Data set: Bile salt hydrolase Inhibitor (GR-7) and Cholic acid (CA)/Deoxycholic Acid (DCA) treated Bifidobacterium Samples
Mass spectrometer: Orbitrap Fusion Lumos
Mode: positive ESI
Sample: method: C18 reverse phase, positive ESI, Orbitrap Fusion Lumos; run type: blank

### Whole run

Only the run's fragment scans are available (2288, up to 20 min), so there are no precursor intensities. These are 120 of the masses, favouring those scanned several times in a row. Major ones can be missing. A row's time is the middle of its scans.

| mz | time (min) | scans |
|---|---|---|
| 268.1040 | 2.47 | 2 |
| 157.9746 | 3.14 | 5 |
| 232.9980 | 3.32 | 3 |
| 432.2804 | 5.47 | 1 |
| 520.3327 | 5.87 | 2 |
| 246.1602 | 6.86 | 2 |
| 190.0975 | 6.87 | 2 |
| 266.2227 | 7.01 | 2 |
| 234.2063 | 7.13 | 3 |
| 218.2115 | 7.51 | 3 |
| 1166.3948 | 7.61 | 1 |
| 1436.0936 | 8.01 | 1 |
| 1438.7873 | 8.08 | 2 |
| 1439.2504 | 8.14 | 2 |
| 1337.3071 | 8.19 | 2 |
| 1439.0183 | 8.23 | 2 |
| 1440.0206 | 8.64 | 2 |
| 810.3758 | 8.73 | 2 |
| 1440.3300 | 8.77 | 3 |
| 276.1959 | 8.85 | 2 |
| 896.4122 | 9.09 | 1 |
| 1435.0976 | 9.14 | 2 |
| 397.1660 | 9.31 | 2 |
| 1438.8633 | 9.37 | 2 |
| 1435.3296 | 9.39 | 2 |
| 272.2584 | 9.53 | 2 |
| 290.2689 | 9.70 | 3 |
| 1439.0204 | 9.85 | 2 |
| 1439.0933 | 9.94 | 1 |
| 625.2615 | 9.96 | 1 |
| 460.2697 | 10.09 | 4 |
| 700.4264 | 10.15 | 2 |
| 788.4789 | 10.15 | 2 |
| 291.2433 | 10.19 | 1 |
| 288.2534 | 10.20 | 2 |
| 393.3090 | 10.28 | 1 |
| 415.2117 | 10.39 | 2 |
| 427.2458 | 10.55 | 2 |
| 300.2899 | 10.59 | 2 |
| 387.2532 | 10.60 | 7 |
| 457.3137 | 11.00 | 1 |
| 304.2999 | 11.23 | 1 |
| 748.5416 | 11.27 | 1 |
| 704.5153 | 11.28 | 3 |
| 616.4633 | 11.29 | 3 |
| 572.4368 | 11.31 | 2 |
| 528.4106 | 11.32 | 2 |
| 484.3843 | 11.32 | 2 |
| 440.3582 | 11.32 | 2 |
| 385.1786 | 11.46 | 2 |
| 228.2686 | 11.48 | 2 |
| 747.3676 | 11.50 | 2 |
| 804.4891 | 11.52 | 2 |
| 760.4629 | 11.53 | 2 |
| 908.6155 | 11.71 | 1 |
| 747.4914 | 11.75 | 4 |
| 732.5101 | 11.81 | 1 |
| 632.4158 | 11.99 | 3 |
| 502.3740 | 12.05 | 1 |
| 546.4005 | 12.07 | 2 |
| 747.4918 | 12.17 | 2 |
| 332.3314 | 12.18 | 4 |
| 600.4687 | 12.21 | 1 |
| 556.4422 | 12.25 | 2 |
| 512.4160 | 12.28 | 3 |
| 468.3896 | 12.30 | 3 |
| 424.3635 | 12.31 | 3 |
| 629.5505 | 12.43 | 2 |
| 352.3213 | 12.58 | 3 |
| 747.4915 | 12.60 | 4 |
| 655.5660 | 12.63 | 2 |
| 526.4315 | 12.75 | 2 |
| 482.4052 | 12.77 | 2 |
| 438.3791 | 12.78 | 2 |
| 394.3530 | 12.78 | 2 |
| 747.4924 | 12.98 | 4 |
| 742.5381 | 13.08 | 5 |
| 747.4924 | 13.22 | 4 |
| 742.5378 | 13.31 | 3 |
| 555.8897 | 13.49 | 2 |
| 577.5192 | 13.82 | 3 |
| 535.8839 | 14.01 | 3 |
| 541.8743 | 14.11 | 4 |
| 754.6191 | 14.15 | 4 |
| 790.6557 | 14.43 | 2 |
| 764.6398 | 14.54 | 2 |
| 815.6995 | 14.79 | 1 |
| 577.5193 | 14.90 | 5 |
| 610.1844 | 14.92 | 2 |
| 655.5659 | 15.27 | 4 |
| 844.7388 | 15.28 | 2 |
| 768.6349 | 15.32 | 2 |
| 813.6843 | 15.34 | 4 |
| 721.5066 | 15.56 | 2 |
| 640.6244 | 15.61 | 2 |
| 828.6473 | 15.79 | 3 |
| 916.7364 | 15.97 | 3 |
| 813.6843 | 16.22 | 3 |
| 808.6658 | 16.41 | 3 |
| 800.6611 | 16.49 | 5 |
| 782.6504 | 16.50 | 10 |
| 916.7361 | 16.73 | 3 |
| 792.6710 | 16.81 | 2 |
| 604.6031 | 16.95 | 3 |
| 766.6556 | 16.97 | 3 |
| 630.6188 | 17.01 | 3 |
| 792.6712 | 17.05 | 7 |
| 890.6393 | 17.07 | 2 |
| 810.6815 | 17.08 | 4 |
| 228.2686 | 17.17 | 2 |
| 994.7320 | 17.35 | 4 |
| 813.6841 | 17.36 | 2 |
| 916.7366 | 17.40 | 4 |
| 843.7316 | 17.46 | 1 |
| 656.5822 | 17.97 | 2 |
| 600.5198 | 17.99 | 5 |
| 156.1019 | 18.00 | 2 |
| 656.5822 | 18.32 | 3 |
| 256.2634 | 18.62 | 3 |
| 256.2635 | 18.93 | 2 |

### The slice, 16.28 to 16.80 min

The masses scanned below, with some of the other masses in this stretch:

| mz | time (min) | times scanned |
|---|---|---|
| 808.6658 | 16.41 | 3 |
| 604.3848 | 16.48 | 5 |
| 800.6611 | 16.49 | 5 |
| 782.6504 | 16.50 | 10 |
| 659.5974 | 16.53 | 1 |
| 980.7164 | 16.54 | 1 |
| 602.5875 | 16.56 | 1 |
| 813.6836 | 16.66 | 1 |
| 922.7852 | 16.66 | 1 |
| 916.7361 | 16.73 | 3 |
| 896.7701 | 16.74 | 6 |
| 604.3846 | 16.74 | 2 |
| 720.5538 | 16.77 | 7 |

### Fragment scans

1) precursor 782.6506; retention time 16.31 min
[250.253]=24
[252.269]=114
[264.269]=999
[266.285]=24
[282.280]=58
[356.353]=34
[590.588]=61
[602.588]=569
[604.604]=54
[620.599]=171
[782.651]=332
Fragments are those of a hexosylceramide. Mass fits HexCer 18:1;O2/22:1, C46H87NO8, as [M+H]+. Double-bond positions are not determined.
Peak assignments:
- 782.651: C46H88NO8+ (precursor)
- 620.599: C40H78NO3+
- 604.604: C40H78NO2+
- 264.269: C18H34N+
- 252.269: C17H34N+

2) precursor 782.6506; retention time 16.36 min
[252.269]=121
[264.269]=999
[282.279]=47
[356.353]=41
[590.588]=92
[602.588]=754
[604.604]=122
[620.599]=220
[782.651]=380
Level 3: HexCer 18:1;O2/22:1 | C46H87NO8 | [M+H]+. Double-bond positions are not determined.
Peak assignments:
- 782.651: C46H88NO8+ (precursor)
- 620.599: C40H78NO3+
- 604.604: C40H78NO2+
- 602.588: C40H76NO2+
- 590.588: C39H76NO2+
- 356.353: C22H46NO2+
- 282.279: C18H36NO+
- 264.269: C18H34N+
- 252.269: C17H34N+

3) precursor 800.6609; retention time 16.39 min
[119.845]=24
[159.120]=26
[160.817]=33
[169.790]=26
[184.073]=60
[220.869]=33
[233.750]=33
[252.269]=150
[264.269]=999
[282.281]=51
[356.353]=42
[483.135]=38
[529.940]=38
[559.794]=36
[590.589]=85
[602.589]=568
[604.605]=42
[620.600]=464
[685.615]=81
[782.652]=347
C46H90NO9+; most likely C46H89NO9 as [M+H]+. No structure assigned.

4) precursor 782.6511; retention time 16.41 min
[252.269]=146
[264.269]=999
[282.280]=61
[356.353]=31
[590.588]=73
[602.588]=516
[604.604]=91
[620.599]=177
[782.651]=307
Comes out with scan 3, and together they fit one molecule, C46H89NO9, as [M+H]+ there and [M+H-H2O]+ here. From this scan alone: Lipid: HexCer 18:1;O2/22:1 (C46H87NO8, [M+H]+).
Peak assignments:
- 782.651: C46H88NO8+ (precursor)
- 282.280: C18H36NO+
- 264.269: C18H34N+
- 252.269: C17H34N+

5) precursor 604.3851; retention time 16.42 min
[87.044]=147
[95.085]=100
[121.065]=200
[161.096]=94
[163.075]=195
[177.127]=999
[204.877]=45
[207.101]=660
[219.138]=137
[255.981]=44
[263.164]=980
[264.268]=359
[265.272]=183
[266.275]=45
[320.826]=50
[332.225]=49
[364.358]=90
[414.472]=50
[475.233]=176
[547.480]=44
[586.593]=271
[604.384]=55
The ion is C34H54NO8+. Likely class: Benzene and substituted derivatives.
Peak assignments:
- 604.384: C34H54NO8+ (precursor)
- 475.233: C26H35O8+
- 264.268: C18H34N+
- 263.164: C16H23O3+
- 219.138: C14H19O2+
- 207.101: C12H15O3+
- 177.127: C12H17O+
- 163.075: C10H11O2+
- 161.096: C11H13O+
- 121.065: C8H9O+
- 95.085: C7H11+
- 87.044: C4H7O2+

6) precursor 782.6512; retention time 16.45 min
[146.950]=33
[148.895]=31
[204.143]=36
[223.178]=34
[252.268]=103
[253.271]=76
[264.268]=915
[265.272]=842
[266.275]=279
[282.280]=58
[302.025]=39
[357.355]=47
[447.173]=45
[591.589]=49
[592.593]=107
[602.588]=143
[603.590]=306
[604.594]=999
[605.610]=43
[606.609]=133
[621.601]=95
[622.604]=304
Elutes with scan 3, and together they fit one molecule, C46H89NO9, as [M+H]+ there and [M+H-H2O]+ here. Without that clue: hexosylceramide; HexCer 18:1;O2/22:1; C46H87NO8; [M+H]+. Double-bond positions are not determined.
Peak assignments:
- 622.604: C44H78O+•
- 606.609: C44H78+•
- 604.594: C44H76+•
- 602.588: C40H76NO2+
- 592.593: C43H76+•
- 282.280: C18H36NO+
- 264.268: C18H34N+
- 252.268: C17H34N+

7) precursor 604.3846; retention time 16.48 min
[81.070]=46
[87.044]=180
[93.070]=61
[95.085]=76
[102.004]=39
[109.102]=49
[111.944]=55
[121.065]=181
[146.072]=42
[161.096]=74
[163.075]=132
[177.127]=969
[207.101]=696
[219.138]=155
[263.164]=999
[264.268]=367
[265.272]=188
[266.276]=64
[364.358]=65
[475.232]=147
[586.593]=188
The ion is C34H54NO8+. Likely class: Benzene and substituted derivatives.
Peak assignments:
- 475.232: C26H35O8+
- 264.268: C18H34N+
- 263.164: C16H23O3+
- 219.138: C14H19O2+
- 207.101: C12H15O3+
- 177.127: C12H17O+
- 163.075: C10H11O2+
- 161.096: C11H13O+
- 121.065: C8H9O+
- 109.102: C8H13+
- 95.085: C7H11+
- 93.070: C7H9+
- 87.044: C4H7O2+
- 81.070: C6H9+

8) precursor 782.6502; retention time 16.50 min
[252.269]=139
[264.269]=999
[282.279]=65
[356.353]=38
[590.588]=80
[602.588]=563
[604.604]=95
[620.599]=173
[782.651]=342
Appears at about the same time as scan 3, and the two masses fit one molecule, C46H89NO9, as [M+H]+ there and [M+H-H2O]+ here. From this scan alone: Fragments are those of a hexosylceramide. Mass fits HexCer 18:1;O2/22:1, C46H87NO8, as [M+H]+. Double-bond positions are not determined.
Peak assignments:
- 782.651: C46H88NO8+ (precursor)
- 620.599: C40H78NO3+
- 604.604: C40H78NO2+
- 602.588: C40H76NO2+
- 282.279: C18H36NO+
- 264.269: C18H34N+
- 252.269: C17H34N+

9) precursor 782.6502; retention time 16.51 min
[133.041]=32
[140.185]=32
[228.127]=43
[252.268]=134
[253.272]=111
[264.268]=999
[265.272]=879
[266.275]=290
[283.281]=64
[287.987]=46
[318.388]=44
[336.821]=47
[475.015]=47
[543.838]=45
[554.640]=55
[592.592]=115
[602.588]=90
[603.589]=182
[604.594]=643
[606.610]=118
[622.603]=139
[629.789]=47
Elutes with scan 3, and together they fit one molecule, C46H89NO9, as [M+H]+ there and [M+H-H2O]+ here. Without that clue: Lipid: HexCer 18:1;O2/22:1 (C46H87NO8, [M+H]+). Double-bond positions are not determined.
Peak assignments:
- 622.603: C44H78O+•
- 606.610: C44H78+•
- 604.594: C44H76+•
- 602.588: C40H76NO2+
- 592.592: C43H76+•
- 264.268: C18H34N+
- 252.268: C17H34N+

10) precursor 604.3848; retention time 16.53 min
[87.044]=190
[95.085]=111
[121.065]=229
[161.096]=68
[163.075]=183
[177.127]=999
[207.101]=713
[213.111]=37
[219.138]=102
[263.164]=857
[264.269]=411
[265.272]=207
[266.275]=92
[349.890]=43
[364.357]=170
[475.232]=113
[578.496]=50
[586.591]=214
The ion is C34H54NO8+. Likely class: Benzene and substituted derivatives.
Peak assignments:
- 475.232: C26H35O8+
- 364.357: C24H46NO+
- 264.269: C18H34N+
- 263.164: C16H23O3+
- 219.138: C14H19O2+
- 207.101: C12H15O3+
- 177.127: C12H17O+
- 163.075: C10H11O2+
- 161.096: C11H13O+
- 121.065: C8H9O+
- 95.085: C7H11+
- 87.044: C4H7O2+

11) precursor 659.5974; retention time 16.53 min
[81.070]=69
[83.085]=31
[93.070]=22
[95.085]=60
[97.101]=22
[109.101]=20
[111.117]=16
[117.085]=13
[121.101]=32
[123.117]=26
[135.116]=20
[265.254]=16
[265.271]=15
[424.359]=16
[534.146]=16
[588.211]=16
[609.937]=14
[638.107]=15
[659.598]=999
Ion formula probably C43H79O4+.
Peak assignments:
- 659.598: C43H79O4+ (precursor)
- 135.116: C10H15+
- 123.117: C9H15+
- 121.101: C9H13+
- 111.117: C8H15+
- 109.101: C8H13+
- 97.101: C7H13+
- 95.085: C7H11+
- 93.070: C7H9+
- 83.085: C6H11+
- 81.070: C6H9+

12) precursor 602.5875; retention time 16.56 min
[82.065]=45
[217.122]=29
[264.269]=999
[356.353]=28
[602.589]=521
The ion is C40H76NO2+. Likely class: Sphingolipids.
Peak assignments:
- 602.589: C40H76NO2+ (precursor)
- 264.269: C18H34N+
- 82.065: C5H8N+

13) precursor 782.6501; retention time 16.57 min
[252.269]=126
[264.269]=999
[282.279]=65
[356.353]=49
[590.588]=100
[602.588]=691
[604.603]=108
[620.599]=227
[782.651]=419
Appears at about the same time as scan 3, and the two masses fit one molecule, C46H89NO9, as [M+H]+ there and [M+H-H2O]+ here. From this scan alone: [M+H]+ of HexCer 18:1;O2/22:1, C46H87NO8 (rule-based lipid annotation). Double-bond positions are not determined.
Peak assignments:
- 782.651: C46H88NO8+ (precursor)
- 620.599: C40H78NO3+
- 604.603: C40H78NO2+
- 282.279: C18H36NO+
- 264.269: C18H34N+
- 252.269: C17H34N+

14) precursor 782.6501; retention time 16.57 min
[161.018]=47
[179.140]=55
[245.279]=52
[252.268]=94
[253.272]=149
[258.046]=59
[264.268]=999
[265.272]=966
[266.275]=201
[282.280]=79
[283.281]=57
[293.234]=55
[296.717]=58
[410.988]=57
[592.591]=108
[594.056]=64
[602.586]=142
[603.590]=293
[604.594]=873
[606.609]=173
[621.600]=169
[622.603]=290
Appears at about the same time as scan 3, and together they fit one molecule, C46H89NO9, as [M+H]+ there and [M+H-H2O]+ here. Without that clue: Level 3: HexCer 18:1;O2/22:1 | C46H87NO8 | [M+H]+. Double-bond positions are not determined.
Peak assignments:
- 622.603: C44H78O+•
- 606.609: C44H78+•
- 604.594: C44H76+•
- 602.586: C40H76NO2+
- 282.280: C18H36NO+
- 264.268: C18H34N+
- 252.268: C17H34N+

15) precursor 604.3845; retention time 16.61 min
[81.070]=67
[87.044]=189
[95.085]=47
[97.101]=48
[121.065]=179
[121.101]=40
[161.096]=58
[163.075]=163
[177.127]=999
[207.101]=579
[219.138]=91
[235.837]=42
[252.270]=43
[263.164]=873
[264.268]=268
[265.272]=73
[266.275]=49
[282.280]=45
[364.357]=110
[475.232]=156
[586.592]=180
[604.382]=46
The ion is C34H54NO8+. Likely class: Benzene and substituted derivatives.
Peak assignments:
- 604.382: C34H54NO8+ (precursor)
- 475.232: C26H35O8+
- 364.357: C24H46NO+
- 282.280: C18H36NO+
- 264.268: C18H34N+
- 263.164: C16H23O3+
- 219.138: C14H19O2+
- 207.101: C12H15O3+
- 177.127: C12H17O+
- 163.075: C10H11O2+
- 161.096: C11H13O+
- 121.101: C9H13+
- 121.065: C8H9O+
- 97.101: C7H13+
- 95.085: C7H11+
- 87.044: C4H7O2+
- 81.070: C6H9+

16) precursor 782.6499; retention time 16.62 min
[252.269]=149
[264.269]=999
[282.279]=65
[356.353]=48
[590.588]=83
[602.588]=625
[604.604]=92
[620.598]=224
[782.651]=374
This mass peaks at the same time as that of scan 3, and together they fit one molecule, C46H89NO9, as [M+H]+ there and [M+H-H2O]+ here. Without that clue: HexCer 18:1;O2/22:1, C46H87NO8, [M+H]+; hexosylceramide by its class-specific fragments.
Peak assignments:
- 782.651: C46H88NO8+ (precursor)
- 620.598: C40H78NO3+
- 602.588: C40H76NO2+
- 590.588: C39H76NO2+
- 356.353: C22H46NO2+
- 282.279: C18H36NO+
- 264.269: C18H34N+
- 252.269: C17H34N+

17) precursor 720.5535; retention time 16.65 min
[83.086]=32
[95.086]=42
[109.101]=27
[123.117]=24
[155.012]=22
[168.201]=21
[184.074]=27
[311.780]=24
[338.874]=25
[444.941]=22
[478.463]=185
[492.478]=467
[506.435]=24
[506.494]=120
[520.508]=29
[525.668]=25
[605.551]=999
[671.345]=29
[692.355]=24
The ion is C39H79NO8P+. Likely class: Glycerophospholipids.
Peak assignments:
- 506.494: C33H64NO2+
- 492.478: C32H62NO2+
- 95.086: C7H11+

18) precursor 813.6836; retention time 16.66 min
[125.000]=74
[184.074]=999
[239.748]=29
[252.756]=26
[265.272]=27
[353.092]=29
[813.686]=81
sphingomyelin; SM 42:2;O2; C47H93N2O6P; [M+H]+.
Peak assignments:
- 813.686: C47H94N2O6P+ (precursor)
- 184.074: C5H15NO4P+
- 125.000: C2H6O4P+

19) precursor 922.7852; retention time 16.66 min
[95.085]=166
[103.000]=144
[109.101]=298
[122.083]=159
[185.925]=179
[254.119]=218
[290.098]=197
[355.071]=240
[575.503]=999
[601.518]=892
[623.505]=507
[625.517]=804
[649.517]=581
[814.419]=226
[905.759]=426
Lipid: TG 56:7 (C59H100O6, [M+NH4]+).
Peak assignments:
- 905.759: C59H101O6+
- 649.517: C43H69O4+
- 625.517: C41H69O4+
- 601.518: C39H69O4+
- 575.503: C37H67O4+
- 109.101: C8H13+
- 95.085: C7H11+

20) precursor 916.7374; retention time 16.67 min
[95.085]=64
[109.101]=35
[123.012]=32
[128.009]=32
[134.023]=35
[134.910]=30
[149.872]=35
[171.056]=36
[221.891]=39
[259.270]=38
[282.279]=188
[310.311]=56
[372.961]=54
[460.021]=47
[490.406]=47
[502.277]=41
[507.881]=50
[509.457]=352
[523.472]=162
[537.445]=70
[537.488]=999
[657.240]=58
Ion formula probably C52H103NO9P+.
Peak assignments:
- 537.488: C34H65O4+
- 523.472: C33H63O4+
- 509.457: C32H61O4+
- 282.279: C18H36NO+
- 95.085: C7H11+

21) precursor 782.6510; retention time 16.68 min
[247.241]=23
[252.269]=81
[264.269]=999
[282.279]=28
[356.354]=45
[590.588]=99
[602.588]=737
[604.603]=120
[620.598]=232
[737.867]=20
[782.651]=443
This mass peaks at the same time as that of scan 3, and together they fit one molecule, C46H89NO9, as [M+H]+ there and [M+H-H2O]+ here. From this scan alone: Lipid: HexCer 18:1;O2/22:1 (C46H87NO8, [M+H]+). Double-bond positions are not determined.
Peak assignments:
- 782.651: C46H88NO8+ (precursor)
- 620.598: C40H78NO3+
- 604.603: C40H78NO2+
- 602.588: C40H76NO2+
- 590.588: C39H76NO2+
- 264.269: C18H34N+
- 252.269: C17H34N+

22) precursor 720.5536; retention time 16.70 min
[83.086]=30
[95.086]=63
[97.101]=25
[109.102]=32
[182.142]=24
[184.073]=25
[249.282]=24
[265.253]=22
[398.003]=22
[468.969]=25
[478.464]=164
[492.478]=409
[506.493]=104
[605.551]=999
The ion is C39H79NO8P+. Likely class: Glycerophospholipids.
Peak assignments:
- 506.493: C33H64NO2+
- 95.086: C7H11+

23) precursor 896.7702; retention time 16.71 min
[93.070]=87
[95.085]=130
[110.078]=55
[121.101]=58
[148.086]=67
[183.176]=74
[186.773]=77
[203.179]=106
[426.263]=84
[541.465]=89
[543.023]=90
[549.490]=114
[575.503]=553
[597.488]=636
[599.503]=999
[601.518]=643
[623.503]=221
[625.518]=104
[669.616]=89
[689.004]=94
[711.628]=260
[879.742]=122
Level 3: TG 54:6 | C57H98O6 | [M+NH4]+.
Peak assignments:
- 879.742: C57H99O6+
- 711.628: C47H83O4+
- 669.616: C45H81O3+
- 625.518: C41H69O4+
- 623.503: C41H67O4+
- 601.518: C39H69O4+
- 599.503: C39H67O4+
- 597.488: C39H65O4+
- 575.503: C37H67O4+
- 549.490: C38H63NO+•
- 426.263: C26H36NO4+
- 203.179: C15H23+
- 121.101: C9H13+
- 95.085: C7H11+
- 93.070: C7H9+

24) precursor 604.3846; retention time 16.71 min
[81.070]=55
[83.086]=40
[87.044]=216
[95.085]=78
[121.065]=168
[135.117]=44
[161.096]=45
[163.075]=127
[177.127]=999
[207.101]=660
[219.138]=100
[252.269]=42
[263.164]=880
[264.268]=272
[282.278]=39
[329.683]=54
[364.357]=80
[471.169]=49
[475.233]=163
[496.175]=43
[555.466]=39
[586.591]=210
The ion is C34H54NO8+. Likely class: Benzene and substituted derivatives.
Peak assignments:
- 475.233: C26H35O8+
- 364.357: C24H46NO+
- 264.268: C18H34N+
- 263.164: C16H23O3+
- 219.138: C14H19O2+
- 207.101: C12H15O3+
- 177.127: C12H17O+
- 163.075: C10H11O2+
- 161.096: C11H13O+
- 135.117: C10H15+
- 121.065: C8H9O+
- 95.085: C7H11+
- 87.044: C4H7O2+
- 83.086: C6H11+
- 81.070: C6H9+

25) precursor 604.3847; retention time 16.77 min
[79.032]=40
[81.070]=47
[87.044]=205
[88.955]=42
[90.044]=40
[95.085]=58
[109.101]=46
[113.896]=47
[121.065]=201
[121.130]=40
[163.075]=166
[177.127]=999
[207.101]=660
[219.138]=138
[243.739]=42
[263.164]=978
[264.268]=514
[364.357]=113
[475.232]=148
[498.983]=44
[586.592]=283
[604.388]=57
The ion is C34H54NO8+. Likely class: Benzene and substituted derivatives.
Peak assignments:
- 604.388: C34H54NO8+ (precursor)
- 475.232: C26H35O8+
- 364.357: C24H46NO+
- 264.268: C18H34N+
- 263.164: C16H23O3+
- 219.138: C14H19O2+
- 207.101: C12H15O3+
- 177.127: C12H17O+
- 163.075: C10H11O2+
- 121.065: C8H9O+
- 109.101: C8H13+
- 95.085: C7H11+
- 87.044: C4H7O2+
- 81.070: C6H9+

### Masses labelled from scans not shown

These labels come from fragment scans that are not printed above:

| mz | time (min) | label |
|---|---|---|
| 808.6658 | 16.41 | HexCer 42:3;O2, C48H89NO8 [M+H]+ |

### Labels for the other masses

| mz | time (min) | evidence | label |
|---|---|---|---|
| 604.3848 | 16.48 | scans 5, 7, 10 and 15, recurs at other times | C34H54NO8+ (perhaps background, or a peak's tail) |
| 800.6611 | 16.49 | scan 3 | probably C46H89NO9 [M+H]+ |
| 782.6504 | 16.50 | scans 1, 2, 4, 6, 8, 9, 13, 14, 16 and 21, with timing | HexCer 18:1;O2/22:1, C46H87NO8 [M+H]+, though it may just be [M+H-H2O]+ of the molecule that gives 800.6611 (C46H89NO9) |
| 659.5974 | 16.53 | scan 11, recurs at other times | tentatively C43H79O4+ (perhaps background, or a peak's tail) |
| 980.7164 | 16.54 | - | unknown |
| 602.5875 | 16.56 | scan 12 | C40H76NO2+ |
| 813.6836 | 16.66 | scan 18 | SM 42:2;O2, C47H93N2O6P [M+H]+ |
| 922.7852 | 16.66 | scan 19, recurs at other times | TG 56:7, C59H100O6 [M+NH4]+ (perhaps background, or a peak's tail) |
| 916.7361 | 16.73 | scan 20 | tentatively C52H103NO9P+ |
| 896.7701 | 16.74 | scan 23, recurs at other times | TG 54:6, C57H98O6 [M+NH4]+ (perhaps background, or a peak's tail) |
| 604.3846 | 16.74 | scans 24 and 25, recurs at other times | C34H54NO8+ (perhaps background, or a peak's tail) |
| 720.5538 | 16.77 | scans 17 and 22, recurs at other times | C39H79NO8P+ (perhaps background, or a peak's tail) |